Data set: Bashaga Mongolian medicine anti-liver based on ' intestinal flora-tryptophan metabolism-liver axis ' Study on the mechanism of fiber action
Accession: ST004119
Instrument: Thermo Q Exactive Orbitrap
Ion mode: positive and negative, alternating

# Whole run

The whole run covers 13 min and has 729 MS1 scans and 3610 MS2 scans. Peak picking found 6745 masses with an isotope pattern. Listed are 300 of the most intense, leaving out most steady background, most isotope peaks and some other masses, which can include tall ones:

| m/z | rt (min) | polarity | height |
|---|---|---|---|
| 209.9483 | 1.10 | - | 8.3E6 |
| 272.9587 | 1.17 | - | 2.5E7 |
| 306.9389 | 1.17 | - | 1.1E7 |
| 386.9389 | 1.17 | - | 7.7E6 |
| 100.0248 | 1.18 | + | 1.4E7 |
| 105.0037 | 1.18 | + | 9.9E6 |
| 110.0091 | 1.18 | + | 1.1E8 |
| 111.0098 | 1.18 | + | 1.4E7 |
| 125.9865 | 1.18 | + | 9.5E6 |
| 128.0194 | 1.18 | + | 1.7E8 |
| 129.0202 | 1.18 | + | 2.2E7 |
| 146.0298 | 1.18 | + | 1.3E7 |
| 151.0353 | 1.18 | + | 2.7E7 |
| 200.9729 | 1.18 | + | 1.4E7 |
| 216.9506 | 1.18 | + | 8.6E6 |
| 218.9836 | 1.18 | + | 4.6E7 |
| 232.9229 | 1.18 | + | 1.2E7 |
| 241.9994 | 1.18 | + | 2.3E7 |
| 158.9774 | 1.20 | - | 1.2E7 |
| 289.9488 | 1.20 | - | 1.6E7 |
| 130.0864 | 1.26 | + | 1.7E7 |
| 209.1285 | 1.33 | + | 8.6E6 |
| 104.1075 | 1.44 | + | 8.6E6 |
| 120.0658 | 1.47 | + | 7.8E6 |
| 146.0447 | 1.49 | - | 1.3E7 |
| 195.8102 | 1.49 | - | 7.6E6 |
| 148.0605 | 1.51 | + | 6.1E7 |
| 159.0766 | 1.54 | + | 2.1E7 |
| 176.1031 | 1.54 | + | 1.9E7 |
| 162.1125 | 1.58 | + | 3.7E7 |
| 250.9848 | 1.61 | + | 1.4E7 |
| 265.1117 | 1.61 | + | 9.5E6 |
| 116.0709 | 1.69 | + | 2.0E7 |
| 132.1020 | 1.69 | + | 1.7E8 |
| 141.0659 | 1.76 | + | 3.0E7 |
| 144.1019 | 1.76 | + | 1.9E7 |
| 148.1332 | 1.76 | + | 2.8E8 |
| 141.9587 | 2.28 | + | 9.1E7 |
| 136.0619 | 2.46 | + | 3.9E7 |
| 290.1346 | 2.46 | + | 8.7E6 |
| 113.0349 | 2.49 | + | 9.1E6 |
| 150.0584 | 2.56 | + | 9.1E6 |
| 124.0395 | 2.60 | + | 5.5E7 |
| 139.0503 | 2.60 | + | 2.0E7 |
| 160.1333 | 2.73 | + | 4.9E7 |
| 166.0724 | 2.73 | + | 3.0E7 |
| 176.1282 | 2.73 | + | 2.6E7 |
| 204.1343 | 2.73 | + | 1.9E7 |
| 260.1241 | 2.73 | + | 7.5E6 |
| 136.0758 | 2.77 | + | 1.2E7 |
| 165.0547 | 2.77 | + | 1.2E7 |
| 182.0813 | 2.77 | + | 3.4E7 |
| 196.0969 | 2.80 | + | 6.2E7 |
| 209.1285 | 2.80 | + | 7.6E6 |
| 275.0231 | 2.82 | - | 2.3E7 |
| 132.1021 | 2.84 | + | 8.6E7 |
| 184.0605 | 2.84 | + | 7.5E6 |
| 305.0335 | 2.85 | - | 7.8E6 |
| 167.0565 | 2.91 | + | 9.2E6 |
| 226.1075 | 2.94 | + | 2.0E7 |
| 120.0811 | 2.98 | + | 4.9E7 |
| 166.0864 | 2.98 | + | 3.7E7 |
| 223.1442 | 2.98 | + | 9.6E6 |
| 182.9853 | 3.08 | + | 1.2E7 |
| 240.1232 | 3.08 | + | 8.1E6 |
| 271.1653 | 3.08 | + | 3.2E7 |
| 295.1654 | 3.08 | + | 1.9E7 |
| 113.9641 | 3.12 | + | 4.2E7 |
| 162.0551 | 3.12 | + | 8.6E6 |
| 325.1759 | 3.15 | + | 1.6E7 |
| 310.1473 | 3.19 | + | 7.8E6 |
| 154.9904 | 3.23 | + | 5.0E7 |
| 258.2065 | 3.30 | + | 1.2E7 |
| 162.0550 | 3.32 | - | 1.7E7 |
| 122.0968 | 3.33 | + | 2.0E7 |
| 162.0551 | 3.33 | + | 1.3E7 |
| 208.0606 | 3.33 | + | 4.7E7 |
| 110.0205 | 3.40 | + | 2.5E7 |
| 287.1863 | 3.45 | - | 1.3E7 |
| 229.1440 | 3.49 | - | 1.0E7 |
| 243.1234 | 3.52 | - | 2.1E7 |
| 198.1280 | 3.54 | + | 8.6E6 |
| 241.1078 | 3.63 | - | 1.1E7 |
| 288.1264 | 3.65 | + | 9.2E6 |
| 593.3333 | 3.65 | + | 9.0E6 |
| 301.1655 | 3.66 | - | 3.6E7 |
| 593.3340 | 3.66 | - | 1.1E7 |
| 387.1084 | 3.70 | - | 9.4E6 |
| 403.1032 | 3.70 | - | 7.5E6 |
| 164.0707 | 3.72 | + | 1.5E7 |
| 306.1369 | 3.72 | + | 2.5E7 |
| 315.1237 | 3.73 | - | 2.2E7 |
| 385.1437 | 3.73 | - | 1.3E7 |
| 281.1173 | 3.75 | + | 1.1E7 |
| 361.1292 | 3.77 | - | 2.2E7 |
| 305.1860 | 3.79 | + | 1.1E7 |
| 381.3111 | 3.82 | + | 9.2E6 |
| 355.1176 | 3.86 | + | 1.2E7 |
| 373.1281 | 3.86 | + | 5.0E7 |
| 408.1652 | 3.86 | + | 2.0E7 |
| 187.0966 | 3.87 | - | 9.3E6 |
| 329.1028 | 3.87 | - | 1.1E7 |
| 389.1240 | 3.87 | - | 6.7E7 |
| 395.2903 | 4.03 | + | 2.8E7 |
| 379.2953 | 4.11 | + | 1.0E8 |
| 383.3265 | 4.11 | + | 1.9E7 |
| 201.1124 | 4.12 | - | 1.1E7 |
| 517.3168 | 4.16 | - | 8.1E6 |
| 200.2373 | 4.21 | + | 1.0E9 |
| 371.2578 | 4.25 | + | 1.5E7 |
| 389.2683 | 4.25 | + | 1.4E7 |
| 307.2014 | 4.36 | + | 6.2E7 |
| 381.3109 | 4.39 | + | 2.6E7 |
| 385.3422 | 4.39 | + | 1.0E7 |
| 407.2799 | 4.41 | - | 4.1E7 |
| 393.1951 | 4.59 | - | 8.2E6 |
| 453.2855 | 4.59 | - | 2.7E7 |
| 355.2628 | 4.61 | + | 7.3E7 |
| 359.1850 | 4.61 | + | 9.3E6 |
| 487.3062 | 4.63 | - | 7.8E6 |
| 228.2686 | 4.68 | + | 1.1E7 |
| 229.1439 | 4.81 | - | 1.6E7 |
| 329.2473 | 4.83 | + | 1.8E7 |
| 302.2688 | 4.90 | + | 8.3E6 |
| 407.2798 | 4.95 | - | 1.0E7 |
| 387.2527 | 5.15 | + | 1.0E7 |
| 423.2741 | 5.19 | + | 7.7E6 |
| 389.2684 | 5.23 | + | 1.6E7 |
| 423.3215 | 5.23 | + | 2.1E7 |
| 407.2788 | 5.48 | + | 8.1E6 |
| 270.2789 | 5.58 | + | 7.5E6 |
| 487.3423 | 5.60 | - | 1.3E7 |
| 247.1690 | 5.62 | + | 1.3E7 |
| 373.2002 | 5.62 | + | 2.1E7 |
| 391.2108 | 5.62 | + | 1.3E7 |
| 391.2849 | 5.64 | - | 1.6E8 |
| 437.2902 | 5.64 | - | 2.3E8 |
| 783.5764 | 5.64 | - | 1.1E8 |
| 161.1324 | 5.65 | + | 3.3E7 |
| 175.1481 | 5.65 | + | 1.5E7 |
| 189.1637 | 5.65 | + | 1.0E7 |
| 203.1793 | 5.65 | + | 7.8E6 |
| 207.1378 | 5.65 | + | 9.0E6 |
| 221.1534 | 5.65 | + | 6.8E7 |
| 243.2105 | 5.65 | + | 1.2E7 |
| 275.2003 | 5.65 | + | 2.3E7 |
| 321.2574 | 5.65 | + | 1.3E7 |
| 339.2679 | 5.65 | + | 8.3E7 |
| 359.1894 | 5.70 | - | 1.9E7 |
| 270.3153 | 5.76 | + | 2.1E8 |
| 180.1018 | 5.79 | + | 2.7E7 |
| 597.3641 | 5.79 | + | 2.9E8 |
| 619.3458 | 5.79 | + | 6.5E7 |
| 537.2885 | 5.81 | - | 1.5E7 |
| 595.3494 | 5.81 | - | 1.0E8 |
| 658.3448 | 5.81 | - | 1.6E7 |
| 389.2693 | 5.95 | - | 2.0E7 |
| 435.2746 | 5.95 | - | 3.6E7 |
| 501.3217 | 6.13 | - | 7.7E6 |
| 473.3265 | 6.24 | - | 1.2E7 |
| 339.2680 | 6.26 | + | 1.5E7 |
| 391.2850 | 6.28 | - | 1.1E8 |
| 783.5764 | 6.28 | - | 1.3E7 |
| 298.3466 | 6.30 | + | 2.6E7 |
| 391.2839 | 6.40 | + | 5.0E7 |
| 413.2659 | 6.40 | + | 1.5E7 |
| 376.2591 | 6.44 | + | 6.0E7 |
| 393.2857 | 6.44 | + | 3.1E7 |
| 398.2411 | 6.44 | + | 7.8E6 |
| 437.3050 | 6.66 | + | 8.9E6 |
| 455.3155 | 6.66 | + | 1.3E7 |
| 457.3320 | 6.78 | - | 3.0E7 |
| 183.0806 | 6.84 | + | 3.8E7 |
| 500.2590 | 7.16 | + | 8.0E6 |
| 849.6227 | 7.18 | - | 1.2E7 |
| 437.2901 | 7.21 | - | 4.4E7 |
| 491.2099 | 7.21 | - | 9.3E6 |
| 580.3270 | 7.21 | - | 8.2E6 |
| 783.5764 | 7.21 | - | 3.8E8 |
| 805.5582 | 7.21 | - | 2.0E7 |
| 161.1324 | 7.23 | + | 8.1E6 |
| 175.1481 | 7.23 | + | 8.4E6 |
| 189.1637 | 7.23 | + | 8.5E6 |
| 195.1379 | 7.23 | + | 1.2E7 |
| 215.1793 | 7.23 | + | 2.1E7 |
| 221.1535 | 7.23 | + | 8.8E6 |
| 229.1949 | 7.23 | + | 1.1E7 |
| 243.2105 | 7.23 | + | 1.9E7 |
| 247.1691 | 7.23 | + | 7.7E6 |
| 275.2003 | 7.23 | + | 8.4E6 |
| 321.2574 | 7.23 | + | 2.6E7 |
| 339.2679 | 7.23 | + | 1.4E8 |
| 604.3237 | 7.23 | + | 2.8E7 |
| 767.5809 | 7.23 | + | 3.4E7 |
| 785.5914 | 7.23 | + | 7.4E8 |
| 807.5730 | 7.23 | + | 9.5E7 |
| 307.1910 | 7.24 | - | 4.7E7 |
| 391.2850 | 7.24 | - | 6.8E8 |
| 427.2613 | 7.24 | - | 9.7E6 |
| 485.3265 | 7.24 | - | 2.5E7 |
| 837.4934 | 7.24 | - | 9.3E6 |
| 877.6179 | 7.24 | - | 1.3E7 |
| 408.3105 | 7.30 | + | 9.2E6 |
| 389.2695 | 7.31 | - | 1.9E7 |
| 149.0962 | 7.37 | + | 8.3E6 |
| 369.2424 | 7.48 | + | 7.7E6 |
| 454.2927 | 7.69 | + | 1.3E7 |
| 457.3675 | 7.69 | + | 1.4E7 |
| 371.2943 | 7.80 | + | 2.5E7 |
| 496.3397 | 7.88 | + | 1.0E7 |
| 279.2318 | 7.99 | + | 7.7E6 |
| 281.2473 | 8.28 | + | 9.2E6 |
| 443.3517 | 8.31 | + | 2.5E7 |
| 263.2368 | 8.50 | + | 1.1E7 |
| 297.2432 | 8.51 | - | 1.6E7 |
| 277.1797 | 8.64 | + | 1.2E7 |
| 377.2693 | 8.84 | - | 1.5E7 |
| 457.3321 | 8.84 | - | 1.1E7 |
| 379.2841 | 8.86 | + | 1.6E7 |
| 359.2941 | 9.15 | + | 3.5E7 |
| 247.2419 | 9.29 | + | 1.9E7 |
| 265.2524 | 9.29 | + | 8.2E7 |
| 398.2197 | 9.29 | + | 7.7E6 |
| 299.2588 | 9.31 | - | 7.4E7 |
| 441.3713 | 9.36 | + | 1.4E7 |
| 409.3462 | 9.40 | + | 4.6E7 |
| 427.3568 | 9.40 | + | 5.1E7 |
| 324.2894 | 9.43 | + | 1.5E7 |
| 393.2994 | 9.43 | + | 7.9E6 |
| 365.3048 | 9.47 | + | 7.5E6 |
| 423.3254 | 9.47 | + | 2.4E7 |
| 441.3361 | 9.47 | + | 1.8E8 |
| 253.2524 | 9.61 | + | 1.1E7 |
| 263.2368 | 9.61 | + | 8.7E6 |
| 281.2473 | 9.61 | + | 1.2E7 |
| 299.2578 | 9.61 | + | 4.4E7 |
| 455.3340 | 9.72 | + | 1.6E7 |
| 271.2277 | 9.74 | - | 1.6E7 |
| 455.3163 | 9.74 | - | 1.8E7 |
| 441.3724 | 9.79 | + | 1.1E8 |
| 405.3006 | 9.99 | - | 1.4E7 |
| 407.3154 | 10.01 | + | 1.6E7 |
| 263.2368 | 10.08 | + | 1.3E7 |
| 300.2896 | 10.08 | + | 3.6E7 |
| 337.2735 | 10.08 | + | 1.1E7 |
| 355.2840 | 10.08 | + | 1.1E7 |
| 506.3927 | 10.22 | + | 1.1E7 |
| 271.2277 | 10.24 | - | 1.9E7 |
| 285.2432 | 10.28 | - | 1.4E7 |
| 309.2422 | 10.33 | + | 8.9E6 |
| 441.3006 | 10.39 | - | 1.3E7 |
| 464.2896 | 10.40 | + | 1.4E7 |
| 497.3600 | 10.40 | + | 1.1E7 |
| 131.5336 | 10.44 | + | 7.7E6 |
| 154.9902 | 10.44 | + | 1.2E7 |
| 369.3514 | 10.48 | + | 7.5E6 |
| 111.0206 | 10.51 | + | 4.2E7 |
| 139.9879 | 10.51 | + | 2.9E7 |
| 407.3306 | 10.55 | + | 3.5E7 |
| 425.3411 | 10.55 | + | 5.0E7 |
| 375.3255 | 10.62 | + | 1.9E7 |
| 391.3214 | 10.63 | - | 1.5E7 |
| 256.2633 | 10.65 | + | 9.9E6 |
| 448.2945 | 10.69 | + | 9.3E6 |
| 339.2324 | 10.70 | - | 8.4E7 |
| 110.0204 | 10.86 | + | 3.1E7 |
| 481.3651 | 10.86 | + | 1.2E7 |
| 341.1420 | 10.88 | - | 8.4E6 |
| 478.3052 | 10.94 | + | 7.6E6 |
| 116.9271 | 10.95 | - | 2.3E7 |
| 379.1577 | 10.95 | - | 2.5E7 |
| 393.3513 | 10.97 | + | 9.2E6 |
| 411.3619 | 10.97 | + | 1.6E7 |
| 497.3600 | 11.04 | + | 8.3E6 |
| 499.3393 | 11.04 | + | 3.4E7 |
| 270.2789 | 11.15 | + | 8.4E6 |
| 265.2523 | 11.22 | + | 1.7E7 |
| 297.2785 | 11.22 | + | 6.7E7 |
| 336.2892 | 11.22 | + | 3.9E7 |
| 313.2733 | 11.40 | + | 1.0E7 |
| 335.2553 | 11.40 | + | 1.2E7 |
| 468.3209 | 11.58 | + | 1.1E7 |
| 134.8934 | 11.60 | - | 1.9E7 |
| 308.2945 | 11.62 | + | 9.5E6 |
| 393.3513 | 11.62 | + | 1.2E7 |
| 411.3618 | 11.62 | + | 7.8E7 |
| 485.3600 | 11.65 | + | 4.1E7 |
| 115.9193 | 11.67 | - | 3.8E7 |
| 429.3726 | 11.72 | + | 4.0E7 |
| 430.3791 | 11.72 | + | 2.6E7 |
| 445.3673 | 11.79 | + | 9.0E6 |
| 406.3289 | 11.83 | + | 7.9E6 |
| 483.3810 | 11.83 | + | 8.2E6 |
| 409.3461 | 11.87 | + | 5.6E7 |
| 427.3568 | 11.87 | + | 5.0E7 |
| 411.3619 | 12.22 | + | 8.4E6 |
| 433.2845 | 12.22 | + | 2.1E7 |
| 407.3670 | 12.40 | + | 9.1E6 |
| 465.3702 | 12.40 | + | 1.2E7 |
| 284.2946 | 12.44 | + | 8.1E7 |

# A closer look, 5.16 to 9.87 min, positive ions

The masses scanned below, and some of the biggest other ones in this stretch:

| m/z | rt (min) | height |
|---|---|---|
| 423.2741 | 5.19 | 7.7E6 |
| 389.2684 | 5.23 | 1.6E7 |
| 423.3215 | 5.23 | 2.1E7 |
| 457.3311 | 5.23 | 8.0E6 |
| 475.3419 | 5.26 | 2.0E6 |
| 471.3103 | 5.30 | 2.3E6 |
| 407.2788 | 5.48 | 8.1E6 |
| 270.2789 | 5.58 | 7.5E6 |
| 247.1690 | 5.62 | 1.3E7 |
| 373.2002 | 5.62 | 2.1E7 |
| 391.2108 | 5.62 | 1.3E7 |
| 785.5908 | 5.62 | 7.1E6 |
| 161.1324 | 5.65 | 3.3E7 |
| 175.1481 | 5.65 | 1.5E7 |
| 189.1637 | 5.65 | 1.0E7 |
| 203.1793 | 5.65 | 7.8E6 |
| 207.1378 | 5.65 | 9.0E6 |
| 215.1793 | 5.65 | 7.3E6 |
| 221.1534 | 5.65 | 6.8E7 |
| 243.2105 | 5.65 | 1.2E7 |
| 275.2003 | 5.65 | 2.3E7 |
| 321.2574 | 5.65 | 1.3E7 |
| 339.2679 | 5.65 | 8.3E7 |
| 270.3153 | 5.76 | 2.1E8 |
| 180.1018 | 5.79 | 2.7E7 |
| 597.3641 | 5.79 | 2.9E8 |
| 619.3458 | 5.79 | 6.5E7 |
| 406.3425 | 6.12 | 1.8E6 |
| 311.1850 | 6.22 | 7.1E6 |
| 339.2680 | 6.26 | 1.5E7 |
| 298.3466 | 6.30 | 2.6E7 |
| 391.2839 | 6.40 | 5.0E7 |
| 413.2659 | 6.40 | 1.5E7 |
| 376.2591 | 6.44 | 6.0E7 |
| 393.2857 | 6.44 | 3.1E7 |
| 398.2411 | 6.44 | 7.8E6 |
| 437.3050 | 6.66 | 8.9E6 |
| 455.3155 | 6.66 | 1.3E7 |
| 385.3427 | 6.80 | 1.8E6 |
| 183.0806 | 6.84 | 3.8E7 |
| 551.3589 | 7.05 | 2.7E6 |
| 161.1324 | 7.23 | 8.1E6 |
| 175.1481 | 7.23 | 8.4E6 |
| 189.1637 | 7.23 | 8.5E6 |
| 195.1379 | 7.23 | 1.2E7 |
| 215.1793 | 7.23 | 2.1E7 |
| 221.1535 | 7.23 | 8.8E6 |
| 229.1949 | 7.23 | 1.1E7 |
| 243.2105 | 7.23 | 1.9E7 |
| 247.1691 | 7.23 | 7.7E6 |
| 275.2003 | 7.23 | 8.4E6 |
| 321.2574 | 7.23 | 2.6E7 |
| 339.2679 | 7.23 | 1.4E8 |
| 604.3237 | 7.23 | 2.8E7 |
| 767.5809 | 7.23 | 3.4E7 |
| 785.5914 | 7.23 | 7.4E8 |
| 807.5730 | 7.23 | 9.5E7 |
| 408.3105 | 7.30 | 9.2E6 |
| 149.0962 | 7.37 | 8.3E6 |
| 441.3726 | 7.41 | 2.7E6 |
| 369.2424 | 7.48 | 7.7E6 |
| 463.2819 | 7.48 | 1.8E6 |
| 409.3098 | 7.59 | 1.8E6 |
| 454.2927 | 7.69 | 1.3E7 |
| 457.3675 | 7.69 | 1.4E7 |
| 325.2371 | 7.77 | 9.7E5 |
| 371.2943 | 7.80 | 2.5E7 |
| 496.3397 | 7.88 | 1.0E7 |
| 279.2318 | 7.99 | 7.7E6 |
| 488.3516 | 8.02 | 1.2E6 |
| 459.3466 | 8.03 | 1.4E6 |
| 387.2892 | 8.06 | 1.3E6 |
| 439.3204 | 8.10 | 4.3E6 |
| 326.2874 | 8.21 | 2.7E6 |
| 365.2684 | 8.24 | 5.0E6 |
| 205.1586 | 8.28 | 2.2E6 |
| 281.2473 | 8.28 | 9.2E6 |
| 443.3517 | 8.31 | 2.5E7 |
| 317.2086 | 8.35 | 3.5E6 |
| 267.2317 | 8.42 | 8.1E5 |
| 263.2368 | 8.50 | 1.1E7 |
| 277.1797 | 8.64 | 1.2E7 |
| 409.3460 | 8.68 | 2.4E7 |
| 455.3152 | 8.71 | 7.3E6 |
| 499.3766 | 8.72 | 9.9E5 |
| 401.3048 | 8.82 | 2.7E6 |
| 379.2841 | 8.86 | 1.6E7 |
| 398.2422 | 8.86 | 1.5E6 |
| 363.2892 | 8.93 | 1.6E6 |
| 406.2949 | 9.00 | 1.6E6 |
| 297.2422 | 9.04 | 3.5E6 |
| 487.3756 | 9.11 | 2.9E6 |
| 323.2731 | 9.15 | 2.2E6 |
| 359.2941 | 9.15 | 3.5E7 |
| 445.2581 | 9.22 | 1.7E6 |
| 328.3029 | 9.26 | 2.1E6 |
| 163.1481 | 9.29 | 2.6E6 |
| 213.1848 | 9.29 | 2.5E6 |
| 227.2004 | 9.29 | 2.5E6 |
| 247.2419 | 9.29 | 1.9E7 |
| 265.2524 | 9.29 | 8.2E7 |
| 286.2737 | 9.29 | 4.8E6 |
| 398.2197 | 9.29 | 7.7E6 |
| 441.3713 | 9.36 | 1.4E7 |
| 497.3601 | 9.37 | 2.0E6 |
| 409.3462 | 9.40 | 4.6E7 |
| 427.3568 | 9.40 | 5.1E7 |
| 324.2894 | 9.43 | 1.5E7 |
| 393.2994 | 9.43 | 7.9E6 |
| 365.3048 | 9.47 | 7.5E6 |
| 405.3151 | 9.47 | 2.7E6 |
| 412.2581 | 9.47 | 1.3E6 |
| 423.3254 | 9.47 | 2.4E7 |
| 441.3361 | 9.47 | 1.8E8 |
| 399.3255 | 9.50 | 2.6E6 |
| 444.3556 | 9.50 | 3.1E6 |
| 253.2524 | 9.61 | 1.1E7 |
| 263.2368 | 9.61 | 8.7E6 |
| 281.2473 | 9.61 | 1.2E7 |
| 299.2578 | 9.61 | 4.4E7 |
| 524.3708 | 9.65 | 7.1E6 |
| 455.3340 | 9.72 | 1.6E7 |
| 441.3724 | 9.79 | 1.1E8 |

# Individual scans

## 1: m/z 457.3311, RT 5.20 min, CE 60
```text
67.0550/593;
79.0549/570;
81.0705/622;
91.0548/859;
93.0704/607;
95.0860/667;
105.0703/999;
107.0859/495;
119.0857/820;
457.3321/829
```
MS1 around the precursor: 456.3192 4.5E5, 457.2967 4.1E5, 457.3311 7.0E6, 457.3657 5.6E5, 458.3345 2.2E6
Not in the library, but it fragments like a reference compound (CC(C(O)C=CC(C)(C)O)C1CCC2(C)C3C(=O)C=C4C(CCC(O)C4(C)C)C3(C)CCC12C) offset by -16.0313 = -CH4. 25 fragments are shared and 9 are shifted. Formula C29H44O4, [M+H]+. The formula is firmer than the structure.

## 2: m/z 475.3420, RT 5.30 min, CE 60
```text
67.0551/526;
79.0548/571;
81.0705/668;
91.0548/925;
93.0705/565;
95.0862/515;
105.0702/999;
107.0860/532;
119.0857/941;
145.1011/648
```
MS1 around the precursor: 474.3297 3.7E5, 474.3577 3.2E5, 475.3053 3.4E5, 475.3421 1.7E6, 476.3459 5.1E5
Ion formula probably C29H47O5+. (p = 0.65)

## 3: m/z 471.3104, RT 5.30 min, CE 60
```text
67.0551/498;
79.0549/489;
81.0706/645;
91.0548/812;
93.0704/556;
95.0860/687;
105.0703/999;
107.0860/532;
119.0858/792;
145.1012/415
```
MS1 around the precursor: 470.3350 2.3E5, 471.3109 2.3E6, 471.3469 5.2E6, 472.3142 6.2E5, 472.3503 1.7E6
Ion formula probably C29H43O5+. (p = 0.50) The spectrum may be mixed.

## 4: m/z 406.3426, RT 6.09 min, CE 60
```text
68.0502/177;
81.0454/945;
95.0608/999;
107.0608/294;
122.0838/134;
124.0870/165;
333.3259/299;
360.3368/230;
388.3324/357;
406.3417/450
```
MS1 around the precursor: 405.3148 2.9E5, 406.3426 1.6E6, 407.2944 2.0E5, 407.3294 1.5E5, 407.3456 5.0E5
Ion C24H44N3O2+, likely [M+H]+ of C24H43N3O2; structure open. (p = 0.78)

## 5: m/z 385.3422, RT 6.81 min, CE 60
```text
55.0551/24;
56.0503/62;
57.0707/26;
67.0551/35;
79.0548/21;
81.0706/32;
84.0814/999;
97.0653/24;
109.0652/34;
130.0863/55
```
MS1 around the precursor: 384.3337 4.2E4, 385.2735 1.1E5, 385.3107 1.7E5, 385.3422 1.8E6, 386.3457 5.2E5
Ion C22H45N2O3+, likely [M+H]+ of C22H44N2O3; structure open. (p = 0.95). Likely class: Carboxylic acids and derivatives.
Structure candidates for C22H44N2O3 [M+H]+, most likely first: 18% 2-amino-6-(hexadecanoylamino)hexanoic acid, CCCCCCCCCCCCCCCC(=O)NCCCCC(N)C(=O)O; 12% Lys-C16:0, CCCCCCCCCCCCCCCC(=O)NC(CCCCN)C(=O)O; 70% none of these

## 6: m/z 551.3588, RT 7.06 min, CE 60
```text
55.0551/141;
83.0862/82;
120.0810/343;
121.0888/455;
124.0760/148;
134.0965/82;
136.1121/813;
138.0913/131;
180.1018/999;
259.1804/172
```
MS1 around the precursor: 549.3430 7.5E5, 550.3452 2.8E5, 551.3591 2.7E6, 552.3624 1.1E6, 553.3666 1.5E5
Small ions: 134.0965 C9H12N+, 124.0760 C7H10NO+, 120.0810 C8H10N+, 83.0862 C6H11+. No confident formula. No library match.

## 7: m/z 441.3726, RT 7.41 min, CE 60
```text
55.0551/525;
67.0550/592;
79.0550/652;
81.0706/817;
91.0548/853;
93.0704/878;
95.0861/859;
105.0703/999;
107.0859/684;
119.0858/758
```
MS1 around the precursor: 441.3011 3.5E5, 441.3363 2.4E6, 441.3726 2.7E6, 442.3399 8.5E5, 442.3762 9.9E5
Ion C30H49O2+, likely [M+H]+ of C30H48O2; structure open. (p = 0.81) Likely class: Prenol lipids. The spectrum may be mixed.
Structure candidates for C30H48O2 [M+H]+, most likely first: 8% Soyaspongenol C, CC1(C)C=CC2(C)CCC3(C)C(=CCC4C5(C)CCC(O)C(C)(CO)C5CCC43C)C2C1; 8% betulone, C=C(C)C1CCC2(CO)CCC3(C)C(CCC4C5(C)CCC(=O)C(C)(C)C5CCC43C)C12; 6% allobetulone, CC1(C)CCC23CCC4(C)C(CCC5C6(C)CCC(=O)C(C)(C)C6CCC54C)C2C1OC3; 78% none of these

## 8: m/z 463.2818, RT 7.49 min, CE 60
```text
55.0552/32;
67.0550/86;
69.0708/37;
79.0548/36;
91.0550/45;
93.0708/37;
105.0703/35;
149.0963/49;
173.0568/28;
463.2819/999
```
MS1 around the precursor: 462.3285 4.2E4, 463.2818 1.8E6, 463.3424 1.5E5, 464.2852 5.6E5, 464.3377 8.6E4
Small ions: 149.0963 C10H13O+, 105.0703 C8H9+, 93.0708 C7H9+, 91.0550 C7H7+, 79.0548 C6H7+. No confident formula. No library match.

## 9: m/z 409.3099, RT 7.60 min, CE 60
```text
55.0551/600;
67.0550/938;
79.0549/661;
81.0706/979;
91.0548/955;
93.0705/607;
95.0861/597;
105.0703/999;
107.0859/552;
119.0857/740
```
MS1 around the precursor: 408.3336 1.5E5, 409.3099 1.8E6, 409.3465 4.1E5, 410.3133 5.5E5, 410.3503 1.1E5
Small ions: 119.0857 C9H11+, 105.0703 C8H9+, 91.0548 C7H7+, 81.0706 C6H9+, 79.0549 C6H7+. Ranked ion formulas (unconfirmed): C28H41O2+, score 0.89. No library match.

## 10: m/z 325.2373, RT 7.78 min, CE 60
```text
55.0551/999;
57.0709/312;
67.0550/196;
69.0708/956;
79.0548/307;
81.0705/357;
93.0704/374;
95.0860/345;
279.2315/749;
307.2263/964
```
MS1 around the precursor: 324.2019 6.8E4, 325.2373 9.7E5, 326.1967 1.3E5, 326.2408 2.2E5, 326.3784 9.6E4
Ion C19H33O4+, likely [M+H]+ of C19H32O4; structure open. (p = 0.86)

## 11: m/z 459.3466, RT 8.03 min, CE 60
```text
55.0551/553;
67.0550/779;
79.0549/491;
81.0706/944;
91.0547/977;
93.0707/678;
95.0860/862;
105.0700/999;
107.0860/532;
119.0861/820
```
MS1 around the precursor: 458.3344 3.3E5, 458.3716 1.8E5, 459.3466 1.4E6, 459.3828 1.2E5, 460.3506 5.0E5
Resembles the [M+H]+ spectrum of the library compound (CC(C(O)C=CC(C)(C)O)C1CCC2(C)C3C(=O)C=C4C(CCC(O)C4(C)C)C3(C)CCC12C, m/z 473.3625); the precursor differs by -CH2. (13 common, 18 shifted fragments) Likely C29H46O4, observed as [M+H]+. Likely change: one CH2 fewer (demethylated form or lower homolog). Treat the relationship as a lead only.

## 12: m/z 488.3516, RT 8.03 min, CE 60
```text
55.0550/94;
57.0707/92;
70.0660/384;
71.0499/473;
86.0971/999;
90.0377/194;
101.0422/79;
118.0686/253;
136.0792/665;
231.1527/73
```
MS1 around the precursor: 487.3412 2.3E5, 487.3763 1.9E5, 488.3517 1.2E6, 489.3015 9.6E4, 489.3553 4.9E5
Small ions: 86.0971 C5H12N+, 71.0499 C4H7O+. No confident formula. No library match.

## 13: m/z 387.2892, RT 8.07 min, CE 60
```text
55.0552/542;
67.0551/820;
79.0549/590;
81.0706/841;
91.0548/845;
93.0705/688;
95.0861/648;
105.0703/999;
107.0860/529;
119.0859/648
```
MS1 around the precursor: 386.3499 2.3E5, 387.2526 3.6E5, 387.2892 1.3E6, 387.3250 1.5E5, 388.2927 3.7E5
Composition C25H39O3+; not identified further. (p = 1.00)

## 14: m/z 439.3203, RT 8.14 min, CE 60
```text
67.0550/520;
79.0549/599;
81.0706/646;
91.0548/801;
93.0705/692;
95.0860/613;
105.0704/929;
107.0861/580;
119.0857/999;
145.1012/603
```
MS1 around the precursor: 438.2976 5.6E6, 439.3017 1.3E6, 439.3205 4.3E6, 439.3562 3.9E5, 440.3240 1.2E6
Small ions: 119.0857 C9H11+, 105.0704 C8H9+, 93.0705 C7H9+, 91.0548 C7H7+, 81.0706 C6H9+. No confident formula. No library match.

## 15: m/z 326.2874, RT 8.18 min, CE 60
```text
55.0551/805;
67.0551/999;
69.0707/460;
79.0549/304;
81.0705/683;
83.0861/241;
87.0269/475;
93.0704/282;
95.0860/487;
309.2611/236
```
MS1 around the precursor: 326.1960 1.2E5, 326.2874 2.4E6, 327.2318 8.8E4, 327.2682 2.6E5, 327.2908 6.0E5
Composition C20H40NS+; not identified further. (p = 0.98)

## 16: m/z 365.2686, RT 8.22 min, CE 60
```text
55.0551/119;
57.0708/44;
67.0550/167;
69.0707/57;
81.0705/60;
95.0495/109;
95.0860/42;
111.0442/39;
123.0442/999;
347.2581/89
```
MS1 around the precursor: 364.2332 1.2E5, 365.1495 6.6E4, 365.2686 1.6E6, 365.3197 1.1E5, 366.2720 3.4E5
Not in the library, but it fragments like [1-(3,5-dihydroxyphenyl)-12-hydroxytridecan-2-yl] acetate (CC(=O)OC(CCCCCCCCCC(C)O)Cc1cc(O)cc(O)c1) offset by -1.9793 = +CH2 -O. 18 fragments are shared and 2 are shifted. That gives C22H36O4 ([M+H]+). The scaffold is a hypothesis.

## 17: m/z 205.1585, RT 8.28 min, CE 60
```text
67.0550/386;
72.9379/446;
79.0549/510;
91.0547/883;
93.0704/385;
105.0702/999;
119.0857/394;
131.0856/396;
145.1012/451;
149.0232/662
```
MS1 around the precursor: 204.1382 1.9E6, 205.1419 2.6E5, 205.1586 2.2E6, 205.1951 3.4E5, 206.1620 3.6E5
Composition C14H21O+; not identified further. (p = 1.00)

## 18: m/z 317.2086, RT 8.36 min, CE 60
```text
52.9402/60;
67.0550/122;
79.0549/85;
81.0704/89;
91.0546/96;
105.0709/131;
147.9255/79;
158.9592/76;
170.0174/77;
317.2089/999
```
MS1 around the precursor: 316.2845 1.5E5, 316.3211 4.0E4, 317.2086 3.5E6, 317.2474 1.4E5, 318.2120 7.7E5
Composition C18H30NaO3+; not identified further. Another ion of the same compound would help confirm this. (p = 0.98)

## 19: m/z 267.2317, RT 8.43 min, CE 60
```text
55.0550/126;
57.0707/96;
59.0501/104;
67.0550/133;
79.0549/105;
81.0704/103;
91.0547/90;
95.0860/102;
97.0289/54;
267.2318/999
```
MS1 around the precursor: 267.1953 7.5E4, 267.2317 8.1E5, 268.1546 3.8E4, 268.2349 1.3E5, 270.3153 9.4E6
Composition C17H31O2+; not identified further. (p = 1.00)

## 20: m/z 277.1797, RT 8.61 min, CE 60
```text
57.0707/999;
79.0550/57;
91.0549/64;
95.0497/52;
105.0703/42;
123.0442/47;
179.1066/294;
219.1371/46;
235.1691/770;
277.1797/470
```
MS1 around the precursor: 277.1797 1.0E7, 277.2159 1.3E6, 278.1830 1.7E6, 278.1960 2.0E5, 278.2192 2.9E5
Neutral losses: C2H2O to 235.1691. Ion C17H25O3+, likely [M+H]+ of C17H24O3; structure open. (p = 0.79).
Structure candidates for C17H24O3 [M+H]+, most likely first: 38% (2,6-ditert-butyl-4-formylphenyl) acetate, CC(=O)Oc1c(C(C)(C)C)cc(C=O)cc1C(C)(C)C; 5% (2,4-ditert-butyl-6-formylphenyl) acetate, CC(=O)Oc1c(C=O)cc(C(C)(C)C)cc1C(C)(C)C; 3% (3,6-ditert-butyl-2-formylphenyl) acetate, CC(=O)Oc1c(C(C)(C)C)ccc(C(C)(C)C)c1C=O; 3% CC(=O)OC=C1C=C(C(C)(C)C)C(=O)C(C(C)(C)C)=C1; 51% none of these

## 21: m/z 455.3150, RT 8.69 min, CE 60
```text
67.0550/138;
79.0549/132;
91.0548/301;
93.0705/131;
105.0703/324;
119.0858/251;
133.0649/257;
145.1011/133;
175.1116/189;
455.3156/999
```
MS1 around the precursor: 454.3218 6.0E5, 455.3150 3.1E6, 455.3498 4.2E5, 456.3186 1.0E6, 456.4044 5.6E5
Small ions: 133.0649 C9H9O+, 119.0858 C9H11+, 105.0703 C8H9+, 91.0548 C7H7+, 79.0549 C6H7+. No confident formula. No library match.

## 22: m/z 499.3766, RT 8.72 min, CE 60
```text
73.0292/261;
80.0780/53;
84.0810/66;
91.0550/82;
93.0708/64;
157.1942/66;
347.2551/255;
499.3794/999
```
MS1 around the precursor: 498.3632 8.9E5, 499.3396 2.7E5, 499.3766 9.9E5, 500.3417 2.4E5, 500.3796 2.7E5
Small ions: 91.0550 C7H7+, 84.0810 C5H10N+, 73.0292 C3H5O2+. No confident formula. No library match.

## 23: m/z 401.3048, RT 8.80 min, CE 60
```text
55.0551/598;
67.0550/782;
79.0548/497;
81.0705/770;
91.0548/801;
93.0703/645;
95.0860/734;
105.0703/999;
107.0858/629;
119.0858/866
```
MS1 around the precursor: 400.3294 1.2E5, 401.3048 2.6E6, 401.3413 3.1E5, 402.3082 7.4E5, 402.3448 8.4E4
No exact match. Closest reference: Trametenolic acid, CC(C)=CCCC(C(=O)O)C1CCC2(C)C3=C(CCC12C)C1(C)CCC(O)C(C)(C)C1CC3 ([M+H]+ 457.3676), shifted by -56.0626 (-C4H8). 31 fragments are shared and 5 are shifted. Ion C26H41O3+, neutral C26H40O3. Treat the relationship as a lead only.

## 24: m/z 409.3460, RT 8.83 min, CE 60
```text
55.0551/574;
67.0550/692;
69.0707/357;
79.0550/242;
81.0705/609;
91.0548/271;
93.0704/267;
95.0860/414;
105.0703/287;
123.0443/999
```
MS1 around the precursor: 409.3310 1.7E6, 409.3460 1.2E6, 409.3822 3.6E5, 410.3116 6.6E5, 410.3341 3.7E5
Ion formula probably C29H45O+. Another ion of the same compound would help confirm this. (p = 0.82) The spectrum may be mixed.

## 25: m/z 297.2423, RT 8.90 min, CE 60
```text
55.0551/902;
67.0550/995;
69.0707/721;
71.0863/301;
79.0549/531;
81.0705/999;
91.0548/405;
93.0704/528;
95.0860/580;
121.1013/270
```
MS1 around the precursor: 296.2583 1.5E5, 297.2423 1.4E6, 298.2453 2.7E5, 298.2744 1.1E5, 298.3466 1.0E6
A weak lead: FA 18:2;O, C18H32O3, [M+H]+. (p = 0.60)

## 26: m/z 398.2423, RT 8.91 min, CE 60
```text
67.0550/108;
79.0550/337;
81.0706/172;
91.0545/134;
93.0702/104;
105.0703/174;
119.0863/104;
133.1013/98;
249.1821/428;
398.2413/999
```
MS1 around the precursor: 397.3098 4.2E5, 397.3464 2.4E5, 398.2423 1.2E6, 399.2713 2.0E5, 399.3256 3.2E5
Small ions: 119.0863 C9H11+, 105.0703 C8H9+, 91.0545 C7H7+, 81.0706 C6H9+, 79.0550 C6H7+. No confident formula. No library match.

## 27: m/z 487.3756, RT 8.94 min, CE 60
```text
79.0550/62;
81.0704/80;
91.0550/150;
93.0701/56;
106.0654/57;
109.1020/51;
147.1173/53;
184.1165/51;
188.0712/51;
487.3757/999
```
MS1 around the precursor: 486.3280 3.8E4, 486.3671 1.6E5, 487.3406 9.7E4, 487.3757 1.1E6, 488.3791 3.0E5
Small ions: 106.0654 C7H8N+, 93.0701 C7H9+, 91.0550 C7H7+, 81.0704 C6H9+, 79.0550 C6H7+. No confident formula. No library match.

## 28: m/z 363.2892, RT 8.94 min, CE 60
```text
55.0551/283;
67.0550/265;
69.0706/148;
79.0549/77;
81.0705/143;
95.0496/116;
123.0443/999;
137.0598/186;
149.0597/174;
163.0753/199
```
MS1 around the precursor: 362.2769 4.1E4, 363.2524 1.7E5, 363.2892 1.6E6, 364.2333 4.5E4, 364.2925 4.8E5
Composition C23H39O3+; not identified further. (p = 0.99)

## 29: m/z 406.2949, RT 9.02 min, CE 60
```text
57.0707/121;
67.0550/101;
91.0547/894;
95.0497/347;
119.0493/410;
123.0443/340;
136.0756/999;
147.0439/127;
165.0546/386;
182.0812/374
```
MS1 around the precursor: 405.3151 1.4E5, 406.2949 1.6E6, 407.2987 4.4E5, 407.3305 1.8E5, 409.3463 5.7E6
Level 2: Tyr-C15:0 | C24H39NO4 | [M+H]+ | C(CCCCCCCCCCC)CCC(=O)NC(Cc1ccc(O)cc1)C(=O)O Chain isomers are possible. Compound class: Organic acids and derivatives > Carboxylic acids and derivatives.

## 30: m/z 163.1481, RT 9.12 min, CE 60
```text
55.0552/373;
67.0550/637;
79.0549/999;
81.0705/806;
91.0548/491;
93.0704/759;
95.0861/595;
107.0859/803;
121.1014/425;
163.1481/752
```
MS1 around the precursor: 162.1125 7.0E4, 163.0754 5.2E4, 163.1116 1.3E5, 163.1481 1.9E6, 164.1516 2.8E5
Composition C12H19+; not identified further. (p = 0.99)

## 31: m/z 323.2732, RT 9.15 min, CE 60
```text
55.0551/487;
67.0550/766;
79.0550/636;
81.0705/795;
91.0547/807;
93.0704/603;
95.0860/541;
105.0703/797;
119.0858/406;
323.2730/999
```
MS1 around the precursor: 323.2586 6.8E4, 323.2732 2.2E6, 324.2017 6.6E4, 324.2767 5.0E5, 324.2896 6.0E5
Composition C24H35+; not identified further. Another ion of the same compound would help confirm this. (p = 0.95)

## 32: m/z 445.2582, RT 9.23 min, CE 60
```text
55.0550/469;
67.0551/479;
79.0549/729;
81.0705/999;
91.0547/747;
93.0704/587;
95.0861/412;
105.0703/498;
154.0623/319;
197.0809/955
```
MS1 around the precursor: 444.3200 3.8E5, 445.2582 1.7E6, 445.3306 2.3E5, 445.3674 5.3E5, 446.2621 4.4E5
Composition C26H37O6+; not identified further. (p = 0.98)

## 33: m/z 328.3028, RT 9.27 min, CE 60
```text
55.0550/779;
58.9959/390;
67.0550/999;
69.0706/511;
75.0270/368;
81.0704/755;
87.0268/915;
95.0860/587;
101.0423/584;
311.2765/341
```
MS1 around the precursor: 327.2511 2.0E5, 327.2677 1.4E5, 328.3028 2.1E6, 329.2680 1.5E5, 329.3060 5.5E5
Ion C20H42NS+, likely [M+H]+ of C20H41NS; structure open. (p = 0.96).
Structure candidates for C20H41NS [M+H]+, most likely first: 7% CCCCCCCCCCCCCCCCCC1NCCS1 (in silico); 4% CCCCCCCCCCCCCCCCC1(C)NCCS1 (in silico); 89% none of these

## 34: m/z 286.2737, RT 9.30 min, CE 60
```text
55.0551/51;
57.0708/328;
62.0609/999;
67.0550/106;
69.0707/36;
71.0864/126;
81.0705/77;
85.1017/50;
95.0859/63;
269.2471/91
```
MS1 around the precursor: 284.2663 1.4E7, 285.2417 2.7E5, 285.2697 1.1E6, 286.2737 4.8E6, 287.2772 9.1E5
[M+H]+ of C17H35NO2; a weak lead is Pentadecanoyl Ethanolamide, CCCCCCCCCCCCCCC(=O)NCCO or something close to it. (p = 0.56) Likely class: Organonitrogen compounds.

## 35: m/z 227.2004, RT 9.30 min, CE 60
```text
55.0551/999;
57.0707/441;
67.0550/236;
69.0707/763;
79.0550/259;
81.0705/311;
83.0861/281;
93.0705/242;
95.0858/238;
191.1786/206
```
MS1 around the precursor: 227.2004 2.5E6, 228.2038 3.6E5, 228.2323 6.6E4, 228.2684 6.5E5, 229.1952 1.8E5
Composition C14H27O2+; not identified further. (p = 1.00) Likely class: Fatty Acyls.

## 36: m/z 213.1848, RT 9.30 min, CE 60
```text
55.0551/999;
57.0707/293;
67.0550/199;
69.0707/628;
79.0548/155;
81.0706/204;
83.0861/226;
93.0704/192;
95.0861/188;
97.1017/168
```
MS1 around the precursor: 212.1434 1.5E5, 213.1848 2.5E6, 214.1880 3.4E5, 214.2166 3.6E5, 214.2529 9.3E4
Composition C13H25O2+; not identified further. (p = 0.99)

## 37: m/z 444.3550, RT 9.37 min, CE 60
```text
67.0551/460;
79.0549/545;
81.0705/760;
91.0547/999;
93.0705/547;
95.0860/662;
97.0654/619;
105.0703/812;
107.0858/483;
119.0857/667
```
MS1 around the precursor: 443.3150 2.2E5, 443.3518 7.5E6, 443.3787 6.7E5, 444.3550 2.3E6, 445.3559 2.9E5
Ion C29H47O3+, likely [M+H]+ of C29H46O3; structure open. What was isolated is the M+1 isotope of that ion. (p = 0.80)

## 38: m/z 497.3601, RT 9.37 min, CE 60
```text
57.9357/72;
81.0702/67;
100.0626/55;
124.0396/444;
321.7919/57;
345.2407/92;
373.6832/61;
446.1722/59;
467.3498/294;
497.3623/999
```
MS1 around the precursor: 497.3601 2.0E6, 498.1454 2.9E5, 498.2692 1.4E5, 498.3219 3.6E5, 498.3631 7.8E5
Small ions: 124.0396 C6H6NO2+, 81.0702 C6H9+. No confident formula. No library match.

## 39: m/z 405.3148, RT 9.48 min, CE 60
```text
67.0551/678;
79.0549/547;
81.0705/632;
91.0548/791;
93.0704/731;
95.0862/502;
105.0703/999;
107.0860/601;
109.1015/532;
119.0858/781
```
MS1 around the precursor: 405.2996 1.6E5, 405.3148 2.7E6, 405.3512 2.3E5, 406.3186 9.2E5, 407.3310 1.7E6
Ion formula probably C29H41O+. Another ion of the same compound would help confirm this. (p = 0.89)

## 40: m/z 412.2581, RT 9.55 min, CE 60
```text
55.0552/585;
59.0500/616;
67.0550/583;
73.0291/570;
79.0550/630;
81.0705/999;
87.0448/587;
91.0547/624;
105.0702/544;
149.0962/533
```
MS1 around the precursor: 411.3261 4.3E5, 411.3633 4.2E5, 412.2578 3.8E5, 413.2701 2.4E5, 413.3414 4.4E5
Small ions: 91.0547 C7H7+, 87.0448 C4H7O2+, 81.0705 C6H9+, 79.0550 C6H7+, 73.0291 C3H5O2+. No confident formula. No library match. The spectrum may be mixed.

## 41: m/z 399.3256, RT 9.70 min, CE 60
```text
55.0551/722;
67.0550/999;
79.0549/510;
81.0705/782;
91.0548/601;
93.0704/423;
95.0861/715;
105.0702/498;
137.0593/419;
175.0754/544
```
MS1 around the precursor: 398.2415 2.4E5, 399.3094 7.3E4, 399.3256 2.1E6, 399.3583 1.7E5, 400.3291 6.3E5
Small ions: 105.0702 C8H9+, 95.0861 C7H11+, 91.0548 C7H7+, 81.0705 C6H9+, 79.0549 C6H7+. No confident formula. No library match.

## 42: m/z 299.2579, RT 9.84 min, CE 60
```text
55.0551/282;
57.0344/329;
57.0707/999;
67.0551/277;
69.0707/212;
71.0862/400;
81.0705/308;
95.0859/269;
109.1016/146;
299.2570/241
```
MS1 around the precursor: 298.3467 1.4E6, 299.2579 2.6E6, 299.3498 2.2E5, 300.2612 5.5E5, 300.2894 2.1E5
A weak lead: MG 15:0, C18H36O4, [M+H-H2O]+. (p = 0.51)

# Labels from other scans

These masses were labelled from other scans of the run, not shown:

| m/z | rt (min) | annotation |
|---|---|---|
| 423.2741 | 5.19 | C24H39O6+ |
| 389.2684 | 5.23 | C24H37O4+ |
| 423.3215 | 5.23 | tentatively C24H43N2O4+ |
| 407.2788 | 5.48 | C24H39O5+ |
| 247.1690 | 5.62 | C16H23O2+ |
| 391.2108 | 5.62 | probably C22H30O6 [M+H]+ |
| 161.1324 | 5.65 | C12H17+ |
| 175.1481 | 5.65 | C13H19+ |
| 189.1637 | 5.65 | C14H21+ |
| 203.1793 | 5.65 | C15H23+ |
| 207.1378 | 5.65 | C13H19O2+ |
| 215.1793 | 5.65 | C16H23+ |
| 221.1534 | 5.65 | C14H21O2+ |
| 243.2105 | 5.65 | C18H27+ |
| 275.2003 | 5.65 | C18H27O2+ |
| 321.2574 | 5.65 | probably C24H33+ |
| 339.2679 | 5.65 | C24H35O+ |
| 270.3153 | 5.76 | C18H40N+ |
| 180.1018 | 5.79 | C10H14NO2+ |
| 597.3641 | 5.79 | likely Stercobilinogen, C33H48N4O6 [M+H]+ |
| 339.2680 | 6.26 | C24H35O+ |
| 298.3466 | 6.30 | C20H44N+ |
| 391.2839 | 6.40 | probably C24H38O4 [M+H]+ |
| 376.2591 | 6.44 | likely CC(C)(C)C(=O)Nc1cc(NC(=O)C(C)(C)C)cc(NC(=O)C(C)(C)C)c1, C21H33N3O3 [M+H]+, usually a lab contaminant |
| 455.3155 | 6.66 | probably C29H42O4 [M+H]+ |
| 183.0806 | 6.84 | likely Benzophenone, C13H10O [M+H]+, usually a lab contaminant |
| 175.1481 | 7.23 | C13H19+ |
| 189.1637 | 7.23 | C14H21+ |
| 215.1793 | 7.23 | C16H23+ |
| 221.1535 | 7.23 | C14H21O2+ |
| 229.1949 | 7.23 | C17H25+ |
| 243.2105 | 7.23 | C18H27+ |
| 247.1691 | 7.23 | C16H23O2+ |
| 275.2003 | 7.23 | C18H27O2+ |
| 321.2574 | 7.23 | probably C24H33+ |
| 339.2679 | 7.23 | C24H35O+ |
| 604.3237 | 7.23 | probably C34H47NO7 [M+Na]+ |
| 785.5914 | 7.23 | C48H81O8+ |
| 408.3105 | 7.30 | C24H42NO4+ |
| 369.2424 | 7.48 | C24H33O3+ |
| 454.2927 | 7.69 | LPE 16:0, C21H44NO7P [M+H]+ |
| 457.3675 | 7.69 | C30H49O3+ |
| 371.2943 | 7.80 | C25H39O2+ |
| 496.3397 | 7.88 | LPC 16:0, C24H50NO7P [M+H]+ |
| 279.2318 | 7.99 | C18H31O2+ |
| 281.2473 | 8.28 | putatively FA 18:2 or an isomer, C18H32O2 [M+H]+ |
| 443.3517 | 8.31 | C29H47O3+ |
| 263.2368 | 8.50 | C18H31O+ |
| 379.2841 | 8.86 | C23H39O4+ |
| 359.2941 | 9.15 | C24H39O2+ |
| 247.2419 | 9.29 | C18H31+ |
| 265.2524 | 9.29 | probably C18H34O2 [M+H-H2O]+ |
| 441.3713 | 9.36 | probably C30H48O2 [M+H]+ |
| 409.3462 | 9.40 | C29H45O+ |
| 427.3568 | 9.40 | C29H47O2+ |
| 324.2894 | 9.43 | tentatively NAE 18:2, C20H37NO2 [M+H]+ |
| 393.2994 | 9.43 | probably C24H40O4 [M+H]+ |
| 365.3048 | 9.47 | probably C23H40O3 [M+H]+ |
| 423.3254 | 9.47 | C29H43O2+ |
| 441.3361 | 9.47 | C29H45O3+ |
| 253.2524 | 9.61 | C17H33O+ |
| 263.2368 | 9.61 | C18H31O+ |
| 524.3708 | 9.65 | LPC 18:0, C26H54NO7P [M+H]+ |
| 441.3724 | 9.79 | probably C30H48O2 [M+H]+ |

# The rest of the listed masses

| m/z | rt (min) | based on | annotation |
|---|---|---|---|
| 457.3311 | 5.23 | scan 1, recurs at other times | probably C29H44O4 [M+H]+ (perhaps background, or a peak's tail) |
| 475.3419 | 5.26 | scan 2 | tentatively C29H47O5+ |
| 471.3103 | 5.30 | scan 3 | tentatively C29H43O5+ (the spectrum may be mixed) |
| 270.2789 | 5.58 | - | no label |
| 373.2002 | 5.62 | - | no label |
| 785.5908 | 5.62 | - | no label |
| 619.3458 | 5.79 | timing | probably [M+Na]+ of the molecule that gives 597.3641 (likely Stercobilinogen) |
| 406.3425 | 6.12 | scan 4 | probably C24H43N3O2 [M+H]+ |
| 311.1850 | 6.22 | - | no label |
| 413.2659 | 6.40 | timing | probably [M+Na]+ of the molecule that gives 391.2839 (C24H38O4) |
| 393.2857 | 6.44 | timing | probably [M+NH4]+ of the molecule that gives 376.2591 (C21H33N3O3), usually a lab contaminant |
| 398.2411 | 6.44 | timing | probably [M+Na]+ of the molecule that gives 376.2591 (C21H33N3O3), usually a lab contaminant |
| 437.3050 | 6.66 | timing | probably [M+H-H2O]+ of the molecule that gives 455.3155 (C29H42O4) |
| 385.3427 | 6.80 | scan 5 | probably C22H44N2O3 [M+H]+ |
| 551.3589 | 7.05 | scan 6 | no label |
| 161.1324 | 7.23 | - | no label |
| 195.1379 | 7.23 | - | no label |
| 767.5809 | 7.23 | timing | probably [M+H-H2O]+ of the molecule that gives 785.5914 (C48H80O8) |
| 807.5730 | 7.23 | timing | probably [M+Na]+ of the molecule that gives 785.5914 (C48H80O8) |
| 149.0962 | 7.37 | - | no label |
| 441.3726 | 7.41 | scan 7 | probably C30H48O2 [M+H]+ (the spectrum may be mixed) |
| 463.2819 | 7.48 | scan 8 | no label |
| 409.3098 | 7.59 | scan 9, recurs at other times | no label (perhaps background, or a peak's tail) |
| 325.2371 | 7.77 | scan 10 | probably C19H32O4 [M+H]+ |
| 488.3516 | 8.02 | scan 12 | no label |
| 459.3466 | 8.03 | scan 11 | probably C29H46O4 [M+H]+ |
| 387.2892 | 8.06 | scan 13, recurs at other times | C25H39O3+ (perhaps background, or a peak's tail) |
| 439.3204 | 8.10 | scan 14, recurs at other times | no label (perhaps background, or a peak's tail) |
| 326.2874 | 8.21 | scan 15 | C20H40NS+ |
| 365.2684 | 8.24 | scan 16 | probably C22H36O4 [M+H]+ |
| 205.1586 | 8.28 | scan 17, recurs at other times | C14H21O+ (perhaps background, or a peak's tail) |
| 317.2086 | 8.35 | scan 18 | probably C18H30NaO3+ |
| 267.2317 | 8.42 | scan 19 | C17H31O2+ |
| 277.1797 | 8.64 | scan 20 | probably C17H24O3 [M+H]+ |
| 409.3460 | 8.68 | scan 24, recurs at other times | tentatively C29H45O+ (the spectrum may be mixed) (perhaps background, or a peak's tail) |
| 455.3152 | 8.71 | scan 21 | no label |
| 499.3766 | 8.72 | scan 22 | no label |
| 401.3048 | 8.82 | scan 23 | probably C26H40O3 [M+H]+ |
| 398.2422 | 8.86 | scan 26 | no label |
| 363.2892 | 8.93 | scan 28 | C23H39O3+ |
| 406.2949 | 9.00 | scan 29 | putatively Tyr-C15:0 or an isomer, C24H39NO4 [M+H]+ |
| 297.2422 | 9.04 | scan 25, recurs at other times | tentatively FA 18:2;O, C18H32O3 [M+H]+ (perhaps background, or a peak's tail) |
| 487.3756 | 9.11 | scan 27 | no label |
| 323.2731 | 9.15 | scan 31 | probably C24H35+ |
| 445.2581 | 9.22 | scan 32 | C26H37O6+ |
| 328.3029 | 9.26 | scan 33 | probably C20H41NS [M+H]+ |
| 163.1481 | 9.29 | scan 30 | C12H19+ |
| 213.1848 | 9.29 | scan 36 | C13H25O2+ |
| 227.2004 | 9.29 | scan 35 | C14H27O2+ |
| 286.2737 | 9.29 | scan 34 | tentatively Pentadecanoyl Ethanolamide or an isomer, C17H35NO2 [M+H]+ |
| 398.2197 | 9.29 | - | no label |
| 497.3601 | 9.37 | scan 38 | no label |
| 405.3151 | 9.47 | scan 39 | tentatively C29H41O+ |
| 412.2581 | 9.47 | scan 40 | no label |
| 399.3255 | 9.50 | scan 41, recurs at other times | no label (perhaps background, or a peak's tail) |
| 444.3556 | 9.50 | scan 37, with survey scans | probably an isotope peak of 443.3531 |
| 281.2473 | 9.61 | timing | probably [M+H-2H2O]+ of the molecule that gives 299.2578 (tentatively MG 15:0) |
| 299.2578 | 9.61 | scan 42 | tentatively MG 15:0, C18H36O4 [M+H-H2O]+ |
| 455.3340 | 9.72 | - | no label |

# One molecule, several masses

- At 5.79 min, 2 masses probably come from one molecule, likely Stercobilinogen (C33H48N4O6): 597.3641 [M+H]+ and 619.3458 [M+Na]+.
- At 6.40 min, 2 masses probably come from one molecule, C24H38O4: 391.2839 [M+H]+ and 413.2659 [M+Na]+.
- At 6.44 min, 3 masses probably come from one molecule, likely CC(C)(C)C(=O)Nc1cc(NC(=O)C(C)(C)C)cc(NC(=O)C(C)(C)C)c1 (C21H33N3O3), usually a lab contaminant: 376.2591 [M+H]+, 398.2411 [M+Na]+ and 393.2857 [M+NH4]+.
- At 6.66 min, 2 masses probably come from one molecule, C29H42O4: 455.3155 [M+H]+ and 437.3050 [M+H-H2O]+.
- At 7.23 min, 3 masses probably come from one molecule, C48H80O8: 785.5914 [M+H]+, 807.5730 [M+Na]+ and 767.5809 [M+H-H2O]+.
- At 9.61 min, 2 masses probably come from one molecule, tentatively MG 15:0 (C18H36O4): 299.2578 [M+H-H2O]+ and 281.2473 [M+H-2H2O]+.